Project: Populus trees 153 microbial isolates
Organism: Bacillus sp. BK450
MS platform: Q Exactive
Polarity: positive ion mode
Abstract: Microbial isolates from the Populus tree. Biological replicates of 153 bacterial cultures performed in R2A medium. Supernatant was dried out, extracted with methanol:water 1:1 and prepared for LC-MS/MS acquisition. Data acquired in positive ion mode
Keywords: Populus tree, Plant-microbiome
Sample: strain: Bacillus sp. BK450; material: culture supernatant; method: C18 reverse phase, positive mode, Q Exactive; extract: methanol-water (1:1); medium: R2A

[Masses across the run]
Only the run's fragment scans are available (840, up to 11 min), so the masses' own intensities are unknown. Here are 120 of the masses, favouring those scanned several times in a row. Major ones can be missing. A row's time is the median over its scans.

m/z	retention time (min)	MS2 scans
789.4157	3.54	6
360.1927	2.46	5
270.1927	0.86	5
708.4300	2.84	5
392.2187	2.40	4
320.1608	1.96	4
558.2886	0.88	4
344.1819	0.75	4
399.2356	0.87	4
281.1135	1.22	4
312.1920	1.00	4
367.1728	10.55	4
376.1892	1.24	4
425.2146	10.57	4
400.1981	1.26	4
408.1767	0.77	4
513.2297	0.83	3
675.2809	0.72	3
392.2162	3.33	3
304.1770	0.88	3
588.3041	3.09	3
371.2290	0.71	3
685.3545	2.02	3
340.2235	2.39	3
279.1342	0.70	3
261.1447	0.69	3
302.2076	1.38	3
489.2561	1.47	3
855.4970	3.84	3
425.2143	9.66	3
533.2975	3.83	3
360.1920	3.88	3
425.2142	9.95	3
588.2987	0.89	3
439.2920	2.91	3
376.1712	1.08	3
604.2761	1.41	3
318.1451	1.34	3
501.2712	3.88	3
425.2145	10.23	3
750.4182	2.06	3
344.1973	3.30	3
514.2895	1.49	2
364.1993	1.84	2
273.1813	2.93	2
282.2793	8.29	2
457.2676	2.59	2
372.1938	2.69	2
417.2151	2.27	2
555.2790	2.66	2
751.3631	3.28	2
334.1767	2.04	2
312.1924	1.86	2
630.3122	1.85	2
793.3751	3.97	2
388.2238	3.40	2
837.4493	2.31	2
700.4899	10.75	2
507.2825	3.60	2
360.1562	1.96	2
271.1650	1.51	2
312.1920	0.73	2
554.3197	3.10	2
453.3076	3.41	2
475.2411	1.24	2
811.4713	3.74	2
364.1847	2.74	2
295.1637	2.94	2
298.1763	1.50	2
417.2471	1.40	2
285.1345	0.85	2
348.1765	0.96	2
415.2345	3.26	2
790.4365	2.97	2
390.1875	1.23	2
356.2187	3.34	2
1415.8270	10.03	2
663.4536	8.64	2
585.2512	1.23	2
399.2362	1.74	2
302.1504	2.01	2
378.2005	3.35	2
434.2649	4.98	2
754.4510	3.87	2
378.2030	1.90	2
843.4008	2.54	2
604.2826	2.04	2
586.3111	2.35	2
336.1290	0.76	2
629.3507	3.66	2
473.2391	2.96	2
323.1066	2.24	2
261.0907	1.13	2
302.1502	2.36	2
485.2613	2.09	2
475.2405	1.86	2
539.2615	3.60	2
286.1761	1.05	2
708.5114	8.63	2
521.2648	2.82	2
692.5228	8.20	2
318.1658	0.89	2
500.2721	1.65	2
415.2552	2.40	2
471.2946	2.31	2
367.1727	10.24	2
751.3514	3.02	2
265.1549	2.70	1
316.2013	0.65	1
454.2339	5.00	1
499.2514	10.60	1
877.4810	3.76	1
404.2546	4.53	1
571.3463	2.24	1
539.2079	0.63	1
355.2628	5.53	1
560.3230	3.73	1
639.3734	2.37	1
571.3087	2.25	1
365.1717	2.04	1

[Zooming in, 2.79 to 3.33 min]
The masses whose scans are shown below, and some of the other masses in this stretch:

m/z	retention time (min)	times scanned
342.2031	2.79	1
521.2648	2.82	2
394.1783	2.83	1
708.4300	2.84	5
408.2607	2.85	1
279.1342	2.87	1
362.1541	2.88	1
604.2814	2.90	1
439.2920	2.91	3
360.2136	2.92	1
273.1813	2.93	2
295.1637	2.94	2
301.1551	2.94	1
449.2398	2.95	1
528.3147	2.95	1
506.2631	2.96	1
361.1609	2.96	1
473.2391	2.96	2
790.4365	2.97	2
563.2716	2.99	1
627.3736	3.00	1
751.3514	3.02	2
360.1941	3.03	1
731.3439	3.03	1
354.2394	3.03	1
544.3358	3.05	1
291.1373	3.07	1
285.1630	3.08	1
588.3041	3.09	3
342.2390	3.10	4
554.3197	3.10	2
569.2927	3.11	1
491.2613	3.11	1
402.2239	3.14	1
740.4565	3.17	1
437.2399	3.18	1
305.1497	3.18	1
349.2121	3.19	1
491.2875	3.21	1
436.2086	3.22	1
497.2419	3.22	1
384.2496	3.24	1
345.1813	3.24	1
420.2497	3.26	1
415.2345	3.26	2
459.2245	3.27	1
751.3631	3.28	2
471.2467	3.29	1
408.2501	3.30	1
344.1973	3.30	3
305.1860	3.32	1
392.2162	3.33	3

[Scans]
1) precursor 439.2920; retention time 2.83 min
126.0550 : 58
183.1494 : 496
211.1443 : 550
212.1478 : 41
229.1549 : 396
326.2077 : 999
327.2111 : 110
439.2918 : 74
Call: C22H39N4O5+; most likely C22H38N4O5 as [M+H]+. No structure assigned. (p = 1.00). Class: Polypeptides.
Structure candidates for C22H38N4O5 [M+H]+, most likely first:
  CC(C)CC(N)C(=O)N1CCCC1C(=O)N1CCCC1C(=O)NC(CC(C)C)C(=O)O (9%)
  CCC(C)C(N)C(=O)N1CCCC1C(=O)N1CCCC1C(=O)NC(CC(C)C)C(=O)O (in silico) (7%)
  CCC(C)C(NC(=O)C1CCCN1C(=O)C1CCCN1C(=O)C(N)CC(C)C)C(=O)O (in silico) (4%)
  CCC(C)C(N)C(=O)N1CCCC1C(=O)N1CCCC1C(=O)NC(C(=O)O)C(C)CC (in silico) (4%)
  other (76%)
Annotated peaks:
  439.2918: precursor
  326.2077: C16H28N3O4+
  229.1549: C11H21N2O3+
  211.1443: C11H19N2O2+
  183.1494: C10H19N2O+
  126.0550: C6H8NO2+

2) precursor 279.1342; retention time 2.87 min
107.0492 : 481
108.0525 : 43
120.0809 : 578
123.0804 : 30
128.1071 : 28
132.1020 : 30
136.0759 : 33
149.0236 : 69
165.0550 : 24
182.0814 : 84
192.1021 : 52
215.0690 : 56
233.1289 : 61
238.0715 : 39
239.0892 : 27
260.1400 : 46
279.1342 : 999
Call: Ion formula probably C14H19N2O4+. (p = 0.84). Class: Carboxylic acids and derivatives.
Annotated peaks:
  279.1342: precursor
  233.1289: C13H17N2O2+ loss of CH2O2
  192.1021: C11H14NO2+ loss of C3H5NO2
  182.0814: C9H12NO3+ loss of C5H7NO
  165.0550: C9H9O3+
  149.0236: C8H5O3+
  136.0759: C8H10NO+
  132.1020: C6H14NO2+
  128.1071: C7H14NO+
  123.0804: C8H11O+
  107.0492: C7H7O+

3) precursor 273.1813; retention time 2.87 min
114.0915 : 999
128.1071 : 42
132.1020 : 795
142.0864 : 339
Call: C13H25N2O4+; most likely C13H24N2O4 as [M+H]+. No structure assigned. (p = 1.00). Class: Carboxylic acids and derivatives.
Annotated peaks:
  142.0864: C7H12NO2+
  132.1020: C6H14NO2+
  128.1071: C7H14NO+
  114.0915: C6H12NO+

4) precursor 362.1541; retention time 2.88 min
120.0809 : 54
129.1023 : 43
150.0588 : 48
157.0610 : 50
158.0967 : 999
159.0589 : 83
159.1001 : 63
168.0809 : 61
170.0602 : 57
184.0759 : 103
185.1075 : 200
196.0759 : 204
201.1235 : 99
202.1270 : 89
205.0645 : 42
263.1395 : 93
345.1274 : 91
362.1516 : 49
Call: C18H24N3O3S+; most likely C18H23N3O3S as [M+H]+. No structure assigned. (p = 0.97). Class: Carboxylic acids and derivatives.
Structure candidates for C18H23N3O3S [M+H]+, most likely first:
  CSCCC(NC(=O)C1Cc2c([nH]c3ccccc23)C(C)N1)C(=O)O (in silico) (18%)
  other (82%)
Annotated peaks:
  362.1516: precursor
  345.1274: C18H21N2O3S+ loss of NH3
  263.1395: C14H19N2O3+ loss of C4H5NS
  202.1270: C10H20NOS+
  201.1235: C9H17N2O3+
  185.1075: C12H13N2+
  159.0589: C6H11N2OS+
  158.0967: C11H12N+
  157.0610: C6H9N2O3+
  150.0588: C5H12NO2S+

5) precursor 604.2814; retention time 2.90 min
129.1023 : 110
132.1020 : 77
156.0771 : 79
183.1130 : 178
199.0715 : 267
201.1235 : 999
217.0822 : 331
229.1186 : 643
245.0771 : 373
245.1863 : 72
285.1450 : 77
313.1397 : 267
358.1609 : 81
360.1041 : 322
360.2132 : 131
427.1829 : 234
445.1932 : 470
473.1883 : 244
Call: C25H42N5O12+; most likely C25H41N5O12 as [M+H]+. No structure assigned. (p = 1.00). Class: Polypeptides.
Annotated peaks:
  473.1883: C19H29N4O10+
  445.1932: C18H29N4O9+
  360.2132: C16H30N3O6+
  360.1041: C13H18N3O9+
  358.1609: C15H24N3O7+
  313.1397: C14H21N2O6+
  285.1450: C13H21N2O5+
  245.1863: C12H25N2O3+
  245.0771: C9H13N2O6+
  229.1186: C10H17N2O4+
  217.0822: C8H13N2O5+
  201.1235: C9H17N2O3+
  199.0715: C8H11N2O4+
  183.1130: C9H15N2O2+
  156.0771: C6H10N3O2+
  132.1020: C6H14NO2+

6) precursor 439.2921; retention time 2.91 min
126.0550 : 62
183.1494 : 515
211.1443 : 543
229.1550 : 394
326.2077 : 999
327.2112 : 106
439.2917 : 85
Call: C22H39N4O5+; most likely C22H38N4O5 as [M+H]+. No structure assigned. (p = 1.00). Class: Polypeptides.
Structure candidates for C22H38N4O5 [M+H]+, most likely first:
  CC(C)CC(N)C(=O)N1CCCC1C(=O)N1CCCC1C(=O)NC(CC(C)C)C(=O)O (9%)
  CCC(C)C(N)C(=O)N1CCCC1C(=O)N1CCCC1C(=O)NC(CC(C)C)C(=O)O (in silico) (7%)
  CCC(C)C(NC(=O)C1CCCN1C(=O)C1CCCN1C(=O)C(N)CC(C)C)C(=O)O (in silico) (4%)
  CCC(C)C(N)C(=O)N1CCCC1C(=O)N1CCCC1C(=O)NC(C(=O)O)C(C)CC (in silico) (4%)
  other (76%)
Annotated peaks:
  439.2917: precursor
  326.2077: C16H28N3O4+
  229.1550: C11H21N2O3+
  211.1443: C11H19N2O2+
  183.1494: C10H19N2O+
  126.0550: C6H8NO2+

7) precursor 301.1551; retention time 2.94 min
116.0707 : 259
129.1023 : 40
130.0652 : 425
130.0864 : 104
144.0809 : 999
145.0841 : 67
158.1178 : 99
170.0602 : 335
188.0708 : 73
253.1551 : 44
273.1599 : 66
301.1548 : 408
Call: The ion is C17H21N2O3+. (p = 0.99).
Annotated peaks:
  301.1548: precursor
  273.1599: C16H21N2O2+ loss of CO
  188.0708: C11H10NO2+
  170.0602: C11H8NO+
  158.1178: C8H16NO2+
  144.0809: C10H10N+
  130.0864: C6H12NO2+
  130.0652: C9H8N+
  116.0707: C5H10NO2+

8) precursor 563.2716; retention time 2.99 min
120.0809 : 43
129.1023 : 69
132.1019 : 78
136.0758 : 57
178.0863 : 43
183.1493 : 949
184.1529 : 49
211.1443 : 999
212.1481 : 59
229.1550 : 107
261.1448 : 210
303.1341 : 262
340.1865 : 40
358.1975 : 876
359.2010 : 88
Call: Ion formula probably C27H39N4O9+. (p = 0.71).
Annotated peaks:
  358.1975: C16H28N3O6+
  340.1865: C16H26N3O5+
  303.1341: C16H19N2O4+
  261.1448: C11H21N2O5+
  229.1550: C11H21N2O3+
  211.1443: C11H19N2O2+
  183.1493: C10H19N2O+
  178.0863: C10H12NO2+
  136.0758: C8H10NO+
  132.1019: C6H14NO2+

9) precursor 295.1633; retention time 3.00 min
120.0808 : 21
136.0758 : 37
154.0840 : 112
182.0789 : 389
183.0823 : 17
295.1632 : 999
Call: Appears at about the same time as scan 3, and the two masses fit one molecule, C13H24N2O4, as [M+H]+ there and [M+Na]+ here. The ion is then C13H24N2NaO4+.
Annotated peaks:
  295.1632: precursor
  182.0789: C7H13NNaO3+
  154.0840: C6H13NNaO2+
  136.0758: C8H10NO+

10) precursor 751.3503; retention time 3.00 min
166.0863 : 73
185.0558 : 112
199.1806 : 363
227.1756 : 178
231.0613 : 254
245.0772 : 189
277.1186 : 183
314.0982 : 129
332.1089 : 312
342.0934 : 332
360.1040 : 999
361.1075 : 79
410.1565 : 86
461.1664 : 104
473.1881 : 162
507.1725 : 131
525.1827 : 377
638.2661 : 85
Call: C34H51N6O13+; most likely C34H50N6O13 as [M+H]+. No structure assigned. (p = 0.90). Class: Carboxylic acids and derivatives.
Annotated peaks:
  638.2661: C28H40N5O12+
  525.1827: C22H29N4O11+
  507.1725: C22H27N4O10+
  473.1881: C19H29N4O10+
  410.1565: C18H24N3O8+
  360.1040: C13H18N3O9+
  342.0934: C13H16N3O8+
  332.1089: C12H18N3O8+
  314.0982: C12H16N3O7+
  277.1186: C14H17N2O4+
  245.0772: C9H13N2O6+
  231.0613: C8H11N2O6+
  227.1756: C12H23N2O2+
  199.1806: C11H23N2O+
  185.0558: C7H9N2O4+
  166.0863: C9H12NO2+

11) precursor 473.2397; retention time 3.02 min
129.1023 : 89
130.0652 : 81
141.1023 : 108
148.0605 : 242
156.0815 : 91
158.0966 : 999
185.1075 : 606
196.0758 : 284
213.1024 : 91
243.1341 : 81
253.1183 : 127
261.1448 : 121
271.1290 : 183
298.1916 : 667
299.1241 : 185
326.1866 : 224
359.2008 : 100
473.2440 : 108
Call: C24H33N4O6+; most likely C24H32N4O6 as [M+H]+. No structure assigned. (p = 0.97).
Annotated peaks:
  473.2440: precursor
  326.1866: C19H24N3O2+
  299.1241: C13H19N2O6+
  298.1916: C18H24N3O+
  271.1290: C12H19N2O5+
  261.1448: C11H21N2O5+
  253.1183: C12H17N2O4+
  243.1341: C11H19N2O4+
  213.1024: C13H13N2O+
  196.0758: C13H10NO+
  185.1075: C12H13N2+
  158.0966: C11H12N+
  156.0815: C11H10N+
  148.0605: C5H10NO4+
  141.1023: C7H13N2O+
  130.0652: C9H8N+

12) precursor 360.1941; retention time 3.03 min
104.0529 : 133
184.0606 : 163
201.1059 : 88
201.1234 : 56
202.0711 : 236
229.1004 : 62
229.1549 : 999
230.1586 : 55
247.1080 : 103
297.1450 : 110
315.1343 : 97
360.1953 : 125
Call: C16H30N3O4S+; most likely C16H29N3O4S as [M+H]+. No structure assigned. (p = 0.94).
Annotated peaks:
  360.1953: precursor
  229.1549: C11H21N2O3+
  229.1004: C10H17N2O2S+
  201.1234: C9H17N2O3+
  201.1059: C9H17N2OS+
  184.0606: C8H10NO4+
  104.0529: C4H10NS+

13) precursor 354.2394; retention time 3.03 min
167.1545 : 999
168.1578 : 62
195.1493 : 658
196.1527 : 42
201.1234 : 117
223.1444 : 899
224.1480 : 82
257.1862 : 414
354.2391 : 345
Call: C18H32N3O4+; most likely C18H31N3O4 as [M+H]+. No structure assigned. (p = 0.92). Class: Carboxylic acids and derivatives.
Annotated peaks:
  354.2391: precursor
  257.1862: C13H25N2O3+ loss of C5H7NO
  223.1444: C12H19N2O2+
  201.1234: C9H17N2O3+
  195.1493: C11H19N2O+
  167.1545: C10H19N2+

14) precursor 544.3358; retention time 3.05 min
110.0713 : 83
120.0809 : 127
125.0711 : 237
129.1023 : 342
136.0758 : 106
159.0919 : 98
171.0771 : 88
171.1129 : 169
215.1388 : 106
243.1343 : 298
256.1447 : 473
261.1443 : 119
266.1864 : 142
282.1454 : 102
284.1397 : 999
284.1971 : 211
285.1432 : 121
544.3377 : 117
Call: C25H46N5O8+; most likely C25H45N5O8 as [M+H]+. No structure assigned. This scan alone may not settle the call. (p = 0.85).
Annotated peaks:
  544.3377: precursor
  284.1971: C14H26N3O3+
  284.1397: C16H18N3O2+
  282.1454: C13H20N3O4+
  266.1864: C14H24N3O2+
  261.1443: C11H21N2O5+
  256.1447: C15H18N3O+
  243.1343: C11H19N2O4+
  215.1388: C10H19N2O3+
  171.1129: C8H15N2O2+
  171.0771: C7H11N2O3+
  159.0919: C10H11N2+
  136.0758: C8H10NO+
  125.0711: C6H9N2O+
  110.0713: C5H8N3+

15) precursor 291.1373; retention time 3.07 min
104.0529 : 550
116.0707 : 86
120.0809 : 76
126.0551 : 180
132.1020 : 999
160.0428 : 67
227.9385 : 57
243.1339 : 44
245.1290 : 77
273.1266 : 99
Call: C12H23N2O4S+; most likely C12H22N2O4S as [M+H]+. No structure assigned. (p = 0.99). Class: Carboxylic acids and derivatives.
Structure candidates for C12H22N2O4S [M+H]+, most likely first:
  CSCCC(NC=O)C(=O)NC(CC(C)C)C(=O)O (18%)
  CCC(C)C(NC(=O)C(CCSC)NC=O)C(=O)O (in silico) (6%)
  other (76%)
Annotated peaks:
  273.1266: C12H21N2O3S+ loss of H2O
  243.1339: C11H19N2O4+ loss of CH4S
  160.0428: C6H10NO2S+
  132.1020: C6H14NO2+
  126.0551: C6H8NO2+
  116.0707: C5H10NO2+
  104.0529: C4H10NS+

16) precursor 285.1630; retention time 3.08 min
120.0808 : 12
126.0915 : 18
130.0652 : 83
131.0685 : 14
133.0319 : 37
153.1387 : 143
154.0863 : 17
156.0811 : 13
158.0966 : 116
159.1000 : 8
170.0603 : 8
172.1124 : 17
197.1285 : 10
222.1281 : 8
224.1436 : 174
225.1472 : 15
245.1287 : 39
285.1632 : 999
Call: Low-mass fragments fit 154.0863 C8H12NO2+, 153.1387 C9H17N2+, 126.0915 C7H12NO+. No formula scored well. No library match.

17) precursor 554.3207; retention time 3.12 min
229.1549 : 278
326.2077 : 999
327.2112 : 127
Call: C26H44N5O8+; most likely C26H43N5O8 as [M+H]+. No structure assigned. (p = 0.91). Class: Polypeptides.
Structure candidates for C26H43N5O8 [M+H]+, most likely first:
  CCC(C)C(NC(=O)C1CCCN1C(=O)C1CCCN1C(=O)C(NC(=O)C(N)CC(=O)O)C(C)CC)C(=O)O (in silico) (8%)
  CCC(C)C(NC(=O)C(N)CC(=O)O)C(=O)N1CCCC1C(=O)N1CCCC1C(=O)NC(CC(C)C)C(=O)O (in silico) (3%)
  other (89%)
Annotated peaks:
  326.2077: C16H28N3O4+
  229.1549: C11H21N2O3+

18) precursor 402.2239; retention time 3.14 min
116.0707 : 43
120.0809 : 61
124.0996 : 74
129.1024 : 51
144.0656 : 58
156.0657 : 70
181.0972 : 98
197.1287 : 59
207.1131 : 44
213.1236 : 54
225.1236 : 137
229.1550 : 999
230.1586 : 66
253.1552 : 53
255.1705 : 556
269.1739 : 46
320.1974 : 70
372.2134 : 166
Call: C18H32N3O7+; most likely C18H31N3O7 as [M+H]+. No structure assigned. (p = 0.74).
Annotated peaks:
  372.2134: C17H30N3O6+ loss of CH2O
  320.1974: C17H26N3O3+
  255.1705: C13H23N2O3+
  253.1552: C13H21N2O3+
  229.1550: C11H21N2O3+
  225.1236: C11H17N2O3+
  213.1236: C10H17N2O3+
  207.1131: C11H15N2O2+
  197.1287: C10H17N2O2+
  181.0972: C9H13N2O2+
  156.0657: C7H10NO3+
  144.0656: C6H10NO3+
  116.0707: C5H10NO2+

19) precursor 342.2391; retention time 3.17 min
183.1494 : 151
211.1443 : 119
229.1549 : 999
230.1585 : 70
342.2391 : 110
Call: diprotin A, CCC(C)C(N)C(=O)N1CCCC1C(=O)NC(C(=O)O)C(C)CC or a close isomer (C17H31N3O4, [M+H]+). (p = 0.97). Class: Carboxylic acids and derivatives.
Structure candidates for C17H31N3O4 [M+H]+, most likely first:
  diprotin A, CCC(C)C(N)C(=O)N1CCCC1C(=O)NC(C(=O)O)C(C)CC (20%)
  Leu-Pro-Ile, CCC(C)C(NC(=O)C1CCCN1C(=O)C(N)CC(C)C)C(=O)O (7%)
  Ile-Pro-Leu, CCC(C)C(N)C(=O)N1CCCC1C(=O)NC(CC(C)C)C(=O)O (6%)
  Leu-Pro-Leu, CC(C)CC(N)C(=O)N1CCCC1C(=O)NC(CC(C)C)C(=O)O (5%)
  other (62%)
Annotated peaks:
  342.2391: precursor
  229.1549: C11H21N2O3+
  211.1443: C11H19N2O2+
  183.1494: C10H19N2O+

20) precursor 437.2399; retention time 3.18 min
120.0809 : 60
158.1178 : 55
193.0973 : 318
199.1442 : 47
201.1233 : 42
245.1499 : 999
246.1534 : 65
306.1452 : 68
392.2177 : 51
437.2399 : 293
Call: Ion formula probably C21H33N4O6+. (p = 0.60).
Annotated peaks:
  437.2399: precursor
  392.2177: C20H30N3O5+ loss of CH3NO
  306.1452: C15H20N3O4+
  245.1499: C11H21N2O4+
  201.1233: C9H17N2O3+
  199.1442: C10H19N2O2+
  193.0973: C10H13N2O2+
  158.1178: C8H16NO2+

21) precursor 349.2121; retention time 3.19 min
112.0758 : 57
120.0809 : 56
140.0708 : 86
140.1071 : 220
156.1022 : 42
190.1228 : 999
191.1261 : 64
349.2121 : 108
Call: C19H29N2O4+; most likely C19H28N2O4 as [M+H]+. No structure assigned. (p = 0.95).
Annotated peaks:
  349.2121: precursor
  190.1228: C12H16NO+
  156.1022: C8H14NO2+
  140.1071: C8H14NO+
  140.0708: C7H10NO2+
  112.0758: C6H10NO+

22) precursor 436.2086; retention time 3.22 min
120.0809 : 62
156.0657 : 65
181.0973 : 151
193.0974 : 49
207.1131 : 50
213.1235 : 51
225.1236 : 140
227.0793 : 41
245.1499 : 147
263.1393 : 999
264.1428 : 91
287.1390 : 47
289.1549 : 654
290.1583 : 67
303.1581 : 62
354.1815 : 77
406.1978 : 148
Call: Mass differences fit CH2O to 406.1978. Candidate ion formulas, none certain: C21H30N3O7+ 0.54. If right, neutral C21H29N3O7, [M+H]+. Assuming C21H30N3O7+: assigned ions: 406.1978 C20H28N3O6+, 354.1815 C20H24N3O3+, 289.1549 C16H21N2O3+, 287.1390 C16H19N2O3+, 263.1393 C14H19N2O3+, 245.1499 C11H21N2O4+, 225.1236 C11H17N2O3+, 213.1235 C10H17N2O3+, 207.1131 C11H15N2O2+, 193.0974 C10H13N2O2+, 181.0973 C9H13N2O2+, 156.0657 C7H10NO3+. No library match.

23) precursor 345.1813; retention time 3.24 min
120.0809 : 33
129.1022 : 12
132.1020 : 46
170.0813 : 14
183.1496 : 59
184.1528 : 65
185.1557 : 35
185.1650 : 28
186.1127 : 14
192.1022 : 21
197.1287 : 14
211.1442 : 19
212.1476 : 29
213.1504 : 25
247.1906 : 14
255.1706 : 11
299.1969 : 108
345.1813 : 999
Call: Ion formula probably C19H25N2O4+. This scan alone may not settle the call.

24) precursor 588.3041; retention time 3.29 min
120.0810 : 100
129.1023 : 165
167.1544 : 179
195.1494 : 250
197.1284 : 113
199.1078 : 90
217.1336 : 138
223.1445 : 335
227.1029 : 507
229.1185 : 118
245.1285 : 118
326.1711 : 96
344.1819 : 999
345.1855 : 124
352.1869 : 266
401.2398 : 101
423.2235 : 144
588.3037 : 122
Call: C29H42N5O8+; most likely C29H41N5O8 as [M+H]+. No structure assigned. (p = 0.95).
Annotated peaks:
  588.3037: precursor
  423.2235: C20H31N4O6+
  401.2398: C18H33N4O6+
  352.1869: C17H26N3O5+
  344.1819: C15H26N3O6+
  326.1711: C15H24N3O5+
  245.1285: C14H17N2O2+
  229.1185: C10H17N2O4+
  227.1029: C10H15N2O4+
  223.1445: C12H19N2O2+
  217.1336: C13H17N2O+
  199.1078: C9H15N2O3+
  197.1284: C10H17N2O2+
  195.1494: C11H19N2O+
  167.1544: C10H19N2+

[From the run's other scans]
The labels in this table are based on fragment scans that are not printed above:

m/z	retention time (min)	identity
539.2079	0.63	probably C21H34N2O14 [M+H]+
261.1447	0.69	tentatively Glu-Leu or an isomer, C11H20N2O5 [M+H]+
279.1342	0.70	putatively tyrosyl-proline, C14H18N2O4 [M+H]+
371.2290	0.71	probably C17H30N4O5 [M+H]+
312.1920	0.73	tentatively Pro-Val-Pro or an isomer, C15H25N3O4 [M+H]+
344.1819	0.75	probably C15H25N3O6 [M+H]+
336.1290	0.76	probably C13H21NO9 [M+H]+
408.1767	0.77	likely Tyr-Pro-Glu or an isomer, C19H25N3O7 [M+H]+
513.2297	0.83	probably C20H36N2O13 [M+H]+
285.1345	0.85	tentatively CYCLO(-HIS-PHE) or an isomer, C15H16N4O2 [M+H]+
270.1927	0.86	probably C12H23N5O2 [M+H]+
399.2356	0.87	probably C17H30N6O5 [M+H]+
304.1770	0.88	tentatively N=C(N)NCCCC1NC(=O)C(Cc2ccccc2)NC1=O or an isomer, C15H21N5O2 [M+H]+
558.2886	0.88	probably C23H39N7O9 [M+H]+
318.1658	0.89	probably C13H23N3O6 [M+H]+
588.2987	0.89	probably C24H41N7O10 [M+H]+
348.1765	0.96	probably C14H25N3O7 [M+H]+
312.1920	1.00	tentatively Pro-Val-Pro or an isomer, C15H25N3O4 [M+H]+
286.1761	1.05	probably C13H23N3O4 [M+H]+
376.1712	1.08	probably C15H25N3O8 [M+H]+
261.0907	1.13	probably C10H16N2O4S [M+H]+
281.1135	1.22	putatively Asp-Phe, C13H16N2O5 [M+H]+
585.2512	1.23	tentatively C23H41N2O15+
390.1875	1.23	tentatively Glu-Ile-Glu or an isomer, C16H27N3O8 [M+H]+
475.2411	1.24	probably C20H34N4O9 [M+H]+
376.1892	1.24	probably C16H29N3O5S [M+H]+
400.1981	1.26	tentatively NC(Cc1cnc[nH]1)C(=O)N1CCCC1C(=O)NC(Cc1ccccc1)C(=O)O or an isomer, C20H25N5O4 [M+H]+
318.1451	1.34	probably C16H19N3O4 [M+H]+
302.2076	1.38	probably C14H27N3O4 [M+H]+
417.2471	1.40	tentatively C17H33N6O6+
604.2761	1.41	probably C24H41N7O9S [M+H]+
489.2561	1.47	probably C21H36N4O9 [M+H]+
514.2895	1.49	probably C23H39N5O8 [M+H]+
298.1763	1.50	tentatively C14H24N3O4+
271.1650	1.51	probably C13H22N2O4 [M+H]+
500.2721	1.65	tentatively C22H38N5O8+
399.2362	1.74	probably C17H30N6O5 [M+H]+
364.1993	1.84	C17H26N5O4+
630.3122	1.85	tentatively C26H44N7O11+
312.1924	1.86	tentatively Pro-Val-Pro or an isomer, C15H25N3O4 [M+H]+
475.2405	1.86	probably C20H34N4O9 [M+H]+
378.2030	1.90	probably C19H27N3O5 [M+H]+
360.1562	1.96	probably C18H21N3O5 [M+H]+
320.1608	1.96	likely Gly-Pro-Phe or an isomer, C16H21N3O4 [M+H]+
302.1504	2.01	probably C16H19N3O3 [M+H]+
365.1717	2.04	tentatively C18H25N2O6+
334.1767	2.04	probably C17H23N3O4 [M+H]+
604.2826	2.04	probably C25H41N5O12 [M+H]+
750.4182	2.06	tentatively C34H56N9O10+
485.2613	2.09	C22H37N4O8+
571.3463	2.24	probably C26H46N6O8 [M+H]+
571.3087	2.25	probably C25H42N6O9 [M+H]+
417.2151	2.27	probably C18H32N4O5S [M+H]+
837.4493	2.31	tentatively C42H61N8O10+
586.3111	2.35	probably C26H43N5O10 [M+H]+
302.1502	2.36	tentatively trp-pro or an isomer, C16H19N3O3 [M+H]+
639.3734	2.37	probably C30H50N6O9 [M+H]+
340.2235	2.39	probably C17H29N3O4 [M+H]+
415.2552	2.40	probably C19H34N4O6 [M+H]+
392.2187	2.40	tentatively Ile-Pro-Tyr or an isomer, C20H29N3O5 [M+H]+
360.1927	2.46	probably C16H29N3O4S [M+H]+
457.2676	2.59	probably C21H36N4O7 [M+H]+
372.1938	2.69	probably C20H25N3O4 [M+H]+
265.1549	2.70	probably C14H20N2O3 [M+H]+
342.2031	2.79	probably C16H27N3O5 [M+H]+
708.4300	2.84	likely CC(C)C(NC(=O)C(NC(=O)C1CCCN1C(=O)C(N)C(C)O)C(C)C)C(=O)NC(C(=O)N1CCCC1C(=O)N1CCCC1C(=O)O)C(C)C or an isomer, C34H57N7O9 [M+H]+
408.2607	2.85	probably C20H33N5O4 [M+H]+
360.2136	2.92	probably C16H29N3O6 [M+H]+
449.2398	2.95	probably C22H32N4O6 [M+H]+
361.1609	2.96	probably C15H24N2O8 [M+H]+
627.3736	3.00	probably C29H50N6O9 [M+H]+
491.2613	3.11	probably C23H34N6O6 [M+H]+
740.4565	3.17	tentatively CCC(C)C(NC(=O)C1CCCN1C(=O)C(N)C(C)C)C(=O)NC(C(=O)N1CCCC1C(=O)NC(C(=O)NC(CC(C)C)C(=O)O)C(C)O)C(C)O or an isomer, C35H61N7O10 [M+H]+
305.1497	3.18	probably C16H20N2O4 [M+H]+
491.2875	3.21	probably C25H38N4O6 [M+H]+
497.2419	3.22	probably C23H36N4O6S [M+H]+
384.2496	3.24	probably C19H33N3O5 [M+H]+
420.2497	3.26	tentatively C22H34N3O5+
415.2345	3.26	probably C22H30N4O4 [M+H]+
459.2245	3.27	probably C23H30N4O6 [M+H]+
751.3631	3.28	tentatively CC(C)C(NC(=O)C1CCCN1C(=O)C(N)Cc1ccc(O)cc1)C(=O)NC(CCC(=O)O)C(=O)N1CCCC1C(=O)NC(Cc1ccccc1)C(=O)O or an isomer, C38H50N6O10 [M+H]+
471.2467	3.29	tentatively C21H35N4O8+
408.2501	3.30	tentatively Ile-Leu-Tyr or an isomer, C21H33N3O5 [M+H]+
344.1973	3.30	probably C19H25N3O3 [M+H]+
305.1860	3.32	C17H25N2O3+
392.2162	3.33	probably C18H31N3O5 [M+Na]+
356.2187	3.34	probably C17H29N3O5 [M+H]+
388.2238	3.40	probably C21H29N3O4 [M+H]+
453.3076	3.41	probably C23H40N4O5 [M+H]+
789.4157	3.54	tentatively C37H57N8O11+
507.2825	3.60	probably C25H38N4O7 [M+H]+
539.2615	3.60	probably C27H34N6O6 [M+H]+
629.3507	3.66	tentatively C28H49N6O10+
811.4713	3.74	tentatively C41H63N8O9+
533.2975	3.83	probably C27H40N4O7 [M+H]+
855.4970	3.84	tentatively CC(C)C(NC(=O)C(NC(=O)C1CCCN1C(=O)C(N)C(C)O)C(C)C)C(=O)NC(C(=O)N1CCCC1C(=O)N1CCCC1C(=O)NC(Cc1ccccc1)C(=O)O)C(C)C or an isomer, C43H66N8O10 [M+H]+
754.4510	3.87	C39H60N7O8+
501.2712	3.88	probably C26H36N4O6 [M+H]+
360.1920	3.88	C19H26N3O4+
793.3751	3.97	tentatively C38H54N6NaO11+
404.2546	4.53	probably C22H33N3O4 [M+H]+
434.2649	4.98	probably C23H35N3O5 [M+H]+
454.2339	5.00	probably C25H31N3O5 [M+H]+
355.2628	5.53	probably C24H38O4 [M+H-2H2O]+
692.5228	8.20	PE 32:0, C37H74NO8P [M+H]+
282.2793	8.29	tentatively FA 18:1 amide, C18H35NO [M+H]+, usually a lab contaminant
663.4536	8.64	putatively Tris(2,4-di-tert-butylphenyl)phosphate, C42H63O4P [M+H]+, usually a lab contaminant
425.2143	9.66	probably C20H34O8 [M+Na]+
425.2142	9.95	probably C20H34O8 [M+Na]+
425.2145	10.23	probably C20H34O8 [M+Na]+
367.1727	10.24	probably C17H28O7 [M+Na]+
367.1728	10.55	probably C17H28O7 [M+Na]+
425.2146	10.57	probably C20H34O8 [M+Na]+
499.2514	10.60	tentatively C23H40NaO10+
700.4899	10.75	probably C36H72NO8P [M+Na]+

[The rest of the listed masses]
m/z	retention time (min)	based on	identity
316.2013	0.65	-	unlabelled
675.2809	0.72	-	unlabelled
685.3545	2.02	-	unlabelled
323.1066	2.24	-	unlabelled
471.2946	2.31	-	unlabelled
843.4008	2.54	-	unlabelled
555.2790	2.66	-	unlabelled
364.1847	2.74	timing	probably [M+Na]+ of the molecule that gives 342.2031 (C16H27N3O5)
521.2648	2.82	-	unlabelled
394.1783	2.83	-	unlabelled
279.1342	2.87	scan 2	tentatively C14H19N2O4+
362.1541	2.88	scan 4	probably C18H23N3O3S [M+H]+
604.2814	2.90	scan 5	probably C25H41N5O12 [M+H]+
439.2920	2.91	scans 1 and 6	probably C22H38N4O5 [M+H]+
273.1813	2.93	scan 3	probably C13H24N2O4 [M+H]+
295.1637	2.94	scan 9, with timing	probably [M+Na]+ of the molecule that gives 273.1813 (C13H24N2O4)
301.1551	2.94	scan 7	C17H21N2O3+
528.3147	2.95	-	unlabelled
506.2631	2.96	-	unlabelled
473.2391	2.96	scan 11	probably C24H32N4O6 [M+H]+
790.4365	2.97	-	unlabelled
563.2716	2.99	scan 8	tentatively C27H39N4O9+
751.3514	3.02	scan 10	probably C34H50N6O13 [M+H]+
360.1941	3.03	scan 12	probably C16H29N3O4S [M+H]+
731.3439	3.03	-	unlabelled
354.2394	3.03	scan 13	probably C18H31N3O4 [M+H]+
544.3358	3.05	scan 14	probably C25H45N5O8 [M+H]+
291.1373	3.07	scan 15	probably C12H22N2O4S [M+H]+
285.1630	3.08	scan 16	unlabelled
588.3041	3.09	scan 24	probably C29H41N5O8 [M+H]+
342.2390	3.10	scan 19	diprotin A or an isomer, C17H31N3O4 [M+H]+
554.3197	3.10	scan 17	probably C26H43N5O8 [M+H]+
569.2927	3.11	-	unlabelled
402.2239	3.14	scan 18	probably C18H31N3O7 [M+H]+
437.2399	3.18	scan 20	tentatively C21H33N4O6+
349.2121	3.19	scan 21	probably C19H28N2O4 [M+H]+
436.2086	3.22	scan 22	unlabelled
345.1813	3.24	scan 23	tentatively C19H25N2O4+
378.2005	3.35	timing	probably [M+Na]+ of the molecule that gives 356.2187 (C17H29N3O5)
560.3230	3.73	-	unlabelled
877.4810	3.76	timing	probably [M+Na]+ of the molecule that gives 855.4970 (C43H66N8O10)
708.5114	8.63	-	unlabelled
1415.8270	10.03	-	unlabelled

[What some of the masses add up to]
- At 2.79 min, 2 masses probably come from one molecule, C16H27N3O5: 342.2031 [M+H]+ and 364.1847 [M+Na]+.
- At 2.93 min, 2 masses probably come from one molecule, C13H24N2O4: 273.1813 [M+H]+ and 295.1637 [M+Na]+.
- At 3.34 min, 2 masses probably come from one molecule, C17H29N3O5: 356.2187 [M+H]+ and 378.2005 [M+Na]+.
- At 3.84 min, 2 masses probably come from one molecule, tentatively CC(C)C(NC(=O)C(NC(=O)C1CCCN1C(=O)C(N)C(C)O)C(C)C)C(=O)NC(C(=O)N1CCCC1C(=O)N1CCCC1C(=O)NC(Cc1ccccc1)C(=O)O)C(C)C or an isomer (C43H66N8O10): 855.4970 [M+H]+ and 877.4810 [M+Na]+.